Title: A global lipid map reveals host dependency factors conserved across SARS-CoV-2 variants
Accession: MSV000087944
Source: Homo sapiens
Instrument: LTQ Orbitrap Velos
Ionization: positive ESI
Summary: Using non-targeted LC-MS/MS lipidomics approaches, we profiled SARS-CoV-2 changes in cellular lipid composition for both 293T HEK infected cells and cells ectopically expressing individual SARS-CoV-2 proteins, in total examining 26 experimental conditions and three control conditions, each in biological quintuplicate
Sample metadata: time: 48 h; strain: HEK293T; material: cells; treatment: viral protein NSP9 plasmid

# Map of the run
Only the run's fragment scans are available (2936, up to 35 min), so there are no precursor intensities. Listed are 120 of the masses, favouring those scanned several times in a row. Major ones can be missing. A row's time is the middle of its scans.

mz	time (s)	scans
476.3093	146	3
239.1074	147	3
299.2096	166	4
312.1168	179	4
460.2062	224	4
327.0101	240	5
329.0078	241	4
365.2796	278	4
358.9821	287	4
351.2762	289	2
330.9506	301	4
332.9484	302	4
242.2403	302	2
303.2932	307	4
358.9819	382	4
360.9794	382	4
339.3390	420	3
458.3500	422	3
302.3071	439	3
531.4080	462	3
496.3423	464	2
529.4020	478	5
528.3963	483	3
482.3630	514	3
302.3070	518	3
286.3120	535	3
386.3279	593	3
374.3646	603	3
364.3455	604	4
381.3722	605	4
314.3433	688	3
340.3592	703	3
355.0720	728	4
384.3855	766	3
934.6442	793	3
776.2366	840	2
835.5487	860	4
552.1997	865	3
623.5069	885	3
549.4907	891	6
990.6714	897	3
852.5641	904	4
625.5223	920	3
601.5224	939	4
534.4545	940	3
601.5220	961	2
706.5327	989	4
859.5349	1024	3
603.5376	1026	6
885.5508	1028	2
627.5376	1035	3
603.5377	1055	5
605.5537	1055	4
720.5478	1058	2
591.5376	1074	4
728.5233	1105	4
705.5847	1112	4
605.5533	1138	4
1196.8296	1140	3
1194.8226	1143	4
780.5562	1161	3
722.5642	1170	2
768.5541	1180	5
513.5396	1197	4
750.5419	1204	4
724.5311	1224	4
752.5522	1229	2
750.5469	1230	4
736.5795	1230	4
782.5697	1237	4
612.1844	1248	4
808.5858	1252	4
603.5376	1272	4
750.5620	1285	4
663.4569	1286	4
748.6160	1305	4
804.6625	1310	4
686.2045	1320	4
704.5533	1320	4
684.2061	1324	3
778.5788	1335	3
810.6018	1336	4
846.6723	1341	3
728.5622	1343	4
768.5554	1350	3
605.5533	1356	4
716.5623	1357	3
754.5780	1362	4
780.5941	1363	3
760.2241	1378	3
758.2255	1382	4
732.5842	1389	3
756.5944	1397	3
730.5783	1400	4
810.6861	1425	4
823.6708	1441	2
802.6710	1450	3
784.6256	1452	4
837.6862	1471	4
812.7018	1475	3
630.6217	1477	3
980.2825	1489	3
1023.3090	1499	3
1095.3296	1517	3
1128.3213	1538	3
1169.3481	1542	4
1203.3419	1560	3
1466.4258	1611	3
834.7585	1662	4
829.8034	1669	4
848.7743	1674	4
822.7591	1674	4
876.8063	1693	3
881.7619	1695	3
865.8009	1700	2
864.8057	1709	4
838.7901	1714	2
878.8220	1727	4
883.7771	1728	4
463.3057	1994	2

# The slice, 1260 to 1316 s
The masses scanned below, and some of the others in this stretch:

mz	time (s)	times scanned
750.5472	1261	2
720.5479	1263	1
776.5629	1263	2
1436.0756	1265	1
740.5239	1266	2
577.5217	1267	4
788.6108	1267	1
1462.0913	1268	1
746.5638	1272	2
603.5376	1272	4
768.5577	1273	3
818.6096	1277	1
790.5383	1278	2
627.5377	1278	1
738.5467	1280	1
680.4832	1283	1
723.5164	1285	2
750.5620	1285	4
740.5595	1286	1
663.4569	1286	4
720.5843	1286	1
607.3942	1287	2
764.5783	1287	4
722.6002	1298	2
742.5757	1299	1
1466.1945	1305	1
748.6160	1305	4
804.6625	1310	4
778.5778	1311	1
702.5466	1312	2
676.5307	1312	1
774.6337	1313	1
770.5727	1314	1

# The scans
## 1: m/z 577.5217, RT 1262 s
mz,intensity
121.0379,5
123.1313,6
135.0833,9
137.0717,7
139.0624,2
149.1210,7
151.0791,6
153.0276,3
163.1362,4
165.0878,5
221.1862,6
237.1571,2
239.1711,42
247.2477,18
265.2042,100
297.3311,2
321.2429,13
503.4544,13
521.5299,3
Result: Ion formula probably C37H69O4+. This scan alone may not settle the call. Much of the strong signal is not assigned to this ion.

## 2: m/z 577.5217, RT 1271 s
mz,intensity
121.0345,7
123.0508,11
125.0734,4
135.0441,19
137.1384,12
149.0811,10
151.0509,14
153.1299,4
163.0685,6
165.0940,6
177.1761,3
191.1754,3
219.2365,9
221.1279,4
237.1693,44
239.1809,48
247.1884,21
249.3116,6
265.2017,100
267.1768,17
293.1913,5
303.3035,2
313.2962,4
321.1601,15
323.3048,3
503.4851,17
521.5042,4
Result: Ion formula probably C37H69O4+. This scan alone may not settle the call. Much of the strong signal is not assigned to this ion.

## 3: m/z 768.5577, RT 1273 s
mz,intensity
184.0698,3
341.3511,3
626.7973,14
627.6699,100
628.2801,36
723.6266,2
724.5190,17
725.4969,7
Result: Ion formula probably C43H79NO8P+. Much of the strong signal is not assigned to this ion.

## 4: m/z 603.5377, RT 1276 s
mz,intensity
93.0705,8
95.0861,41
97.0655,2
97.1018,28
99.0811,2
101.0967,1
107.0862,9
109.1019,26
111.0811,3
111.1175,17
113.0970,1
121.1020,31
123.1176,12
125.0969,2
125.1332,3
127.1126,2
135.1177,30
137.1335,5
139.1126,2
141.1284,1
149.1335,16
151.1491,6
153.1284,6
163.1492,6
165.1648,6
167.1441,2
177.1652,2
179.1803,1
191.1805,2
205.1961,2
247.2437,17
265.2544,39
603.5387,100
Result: C39H71O4+; most likely C39H72O5 as [M+H-H2O]+. No structure assigned. (p = 0.96). Class: Glycerolipids.
Peak formulas, by exact mass: 93.0705 C7H9+; 95.0861 C7H11+; 97.0655 C6H9O+; 97.1018 C7H13+; 107.0862 C8H11+; 109.1019 C8H13+; 111.0811 C7H11O+; 111.1175 C8H15+; 121.1020 C9H13+; 123.1176 C9H15+; 125.1332 C9H17+; 127.1126 C8H15O+; 135.1177 C10H15+; 137.1335 C10H17+; 139.1126 C9H15O+; 149.1335 C11H17+; 151.1491 C11H19+; 153.1284 C10H17O+; 163.1492 C12H19+; 165.1648 C12H21+; 167.1441 C11H19O+; 177.1652 C13H21+; 191.1805 C14H23+; 205.1961 C15H25+; 247.2437 C18H31+; 265.2544 C18H33O+; 603.5387 C39H71O4+ (precursor)

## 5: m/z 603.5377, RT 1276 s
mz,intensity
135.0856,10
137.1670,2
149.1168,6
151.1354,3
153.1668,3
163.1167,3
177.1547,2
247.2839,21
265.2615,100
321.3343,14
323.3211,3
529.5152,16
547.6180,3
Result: The ion is C39H71O4+. This scan alone may not settle the call. Much of the strong signal is not assigned to this ion.

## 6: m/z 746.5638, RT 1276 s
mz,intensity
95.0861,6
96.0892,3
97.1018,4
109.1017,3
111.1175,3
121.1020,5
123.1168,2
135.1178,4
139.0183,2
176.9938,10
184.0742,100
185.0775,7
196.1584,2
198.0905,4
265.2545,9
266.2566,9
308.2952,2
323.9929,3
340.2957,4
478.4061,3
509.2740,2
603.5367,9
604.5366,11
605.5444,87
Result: Losses from the precursor: C2H8NO4P to 605.5444. Low-mass fragments fit 121.1020 C9H13+, 95.0861 C7H11+.

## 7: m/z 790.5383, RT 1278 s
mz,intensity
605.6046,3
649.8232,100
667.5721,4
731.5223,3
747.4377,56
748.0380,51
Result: Ion formula probably C43H78NNaO8P+. This scan alone may not settle the call. Much of the strong signal is not assigned to this ion.

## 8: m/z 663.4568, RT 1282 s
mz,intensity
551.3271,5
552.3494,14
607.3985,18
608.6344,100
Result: The ion is C42H64O4P+. This scan alone may not settle the call. Much of the strong signal is not assigned to this ion.

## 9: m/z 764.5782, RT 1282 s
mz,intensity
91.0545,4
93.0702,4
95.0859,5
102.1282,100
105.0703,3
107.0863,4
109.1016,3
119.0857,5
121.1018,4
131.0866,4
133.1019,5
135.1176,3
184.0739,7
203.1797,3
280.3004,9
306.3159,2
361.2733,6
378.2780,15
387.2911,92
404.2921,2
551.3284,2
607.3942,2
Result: Low-mass fragments fit 102.1282 C6H16N+, 95.0859 C7H11+.

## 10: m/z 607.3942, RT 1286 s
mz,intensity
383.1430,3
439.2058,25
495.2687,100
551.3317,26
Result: C38H56O4P+; most likely C38H55O4P as [M+H]+. No structure assigned. (p = 0.88). Class: Organic phosphoric acids and derivatives.
Peak formulas, by exact mass: 439.2058 C26H32O4P+ loss of C12H24; 495.2687 C30H40O4P+ loss of C8H16; 551.3317 C34H48O4P+ loss of C4H8
Possible structures for C38H55O4P [M+H]+ (probability): CC(C)(C)c1ccc(OP(=O)(Oc2ccc(C(C)(C)C)cc2C(C)(C)C)Oc2ccc(C(C)(C)C)cc2C(C)(C)C)cc1 (in silico), p=0.16; (2-tert-butylphenyl) bis(2,4-ditert-butylphenyl) phosphate, CC(C)(C)c1ccc(OP(=O)(Oc2ccccc2C(C)(C)C)Oc2ccc(C(C)(C)C)cc2C(C)(C)C)c(C(C)(C)C)c1, p=0.04; not listed, p=0.80

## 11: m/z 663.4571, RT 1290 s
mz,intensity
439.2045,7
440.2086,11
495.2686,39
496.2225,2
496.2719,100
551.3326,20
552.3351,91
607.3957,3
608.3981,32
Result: [M+H]+ of C42H63O4P, probably Tris(2,4-di-tert-butylphenyl)phosphate, CC(C)(C)c1ccc(OP(=O)(Oc2ccc(C(C)(C)C)cc2C(C)(C)C)Oc2ccc(C(C)(C)C)cc2C(C)(C)C)c(C(C)(C)C)c1.

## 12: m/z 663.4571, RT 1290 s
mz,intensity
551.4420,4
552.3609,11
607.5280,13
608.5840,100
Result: The ion is C42H64O4P+. This scan alone may not settle the call. Much of the strong signal is not assigned to this ion.

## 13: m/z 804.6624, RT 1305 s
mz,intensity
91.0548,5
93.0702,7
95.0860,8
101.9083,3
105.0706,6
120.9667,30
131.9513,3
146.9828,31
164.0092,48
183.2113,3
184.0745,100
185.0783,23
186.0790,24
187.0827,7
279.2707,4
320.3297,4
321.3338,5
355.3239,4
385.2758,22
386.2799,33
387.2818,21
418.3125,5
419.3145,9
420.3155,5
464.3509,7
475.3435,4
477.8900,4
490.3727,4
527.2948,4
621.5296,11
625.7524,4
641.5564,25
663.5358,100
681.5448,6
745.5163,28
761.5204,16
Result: Low-mass fragments fit 105.0706 C8H9+, 95.0860 C7H11+, 93.0702 C7H9+, 91.0548 C7H7+.

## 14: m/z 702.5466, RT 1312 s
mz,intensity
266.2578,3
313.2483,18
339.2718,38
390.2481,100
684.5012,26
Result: Ion formula probably C39H77NO7P+. This scan alone may not settle the call.

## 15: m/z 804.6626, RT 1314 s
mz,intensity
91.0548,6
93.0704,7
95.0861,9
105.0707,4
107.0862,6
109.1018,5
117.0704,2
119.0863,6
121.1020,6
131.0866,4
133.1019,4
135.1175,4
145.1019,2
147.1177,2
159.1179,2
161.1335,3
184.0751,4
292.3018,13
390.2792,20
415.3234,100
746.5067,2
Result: Low-mass fragments fit 121.1020 C9H13+, 119.0863 C9H11+, 107.0862 C8H11+, 95.0861 C7H11+, 93.0704 C7H9+, 91.0548 C7H7+.

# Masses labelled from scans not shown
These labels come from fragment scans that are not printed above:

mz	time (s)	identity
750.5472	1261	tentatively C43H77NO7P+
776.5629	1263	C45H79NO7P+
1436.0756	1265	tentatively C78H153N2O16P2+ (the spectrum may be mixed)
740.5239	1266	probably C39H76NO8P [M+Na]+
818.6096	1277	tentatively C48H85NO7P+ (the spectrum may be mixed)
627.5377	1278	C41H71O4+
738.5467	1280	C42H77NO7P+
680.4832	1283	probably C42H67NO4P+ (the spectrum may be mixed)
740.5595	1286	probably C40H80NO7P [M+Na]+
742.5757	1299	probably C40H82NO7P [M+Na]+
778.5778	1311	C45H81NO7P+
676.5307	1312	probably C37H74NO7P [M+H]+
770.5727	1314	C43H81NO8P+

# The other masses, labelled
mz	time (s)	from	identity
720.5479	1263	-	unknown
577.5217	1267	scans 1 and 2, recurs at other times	tentatively C37H69O4+ (the spectrum may be mixed) (perhaps background, or a peak's tail)
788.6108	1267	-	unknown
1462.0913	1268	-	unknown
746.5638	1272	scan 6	unknown
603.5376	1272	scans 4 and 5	probably C39H72O5 [M+H-H2O]+
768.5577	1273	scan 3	tentatively C43H79NO8P+ (the spectrum may be mixed)
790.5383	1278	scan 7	tentatively C43H78NNaO8P+ (the spectrum may be mixed)
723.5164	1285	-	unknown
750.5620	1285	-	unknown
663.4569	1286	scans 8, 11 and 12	likely Tris(2,4-di-tert-butylphenyl)phosphate, C42H63O4P [M+H]+, usually a lab contaminant
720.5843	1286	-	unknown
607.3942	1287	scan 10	probably C38H55O4P [M+H]+
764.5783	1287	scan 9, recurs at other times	unknown (perhaps background, or a peak's tail)
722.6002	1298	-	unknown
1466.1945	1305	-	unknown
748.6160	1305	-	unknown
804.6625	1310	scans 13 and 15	unknown
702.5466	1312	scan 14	tentatively C39H77NO7P+
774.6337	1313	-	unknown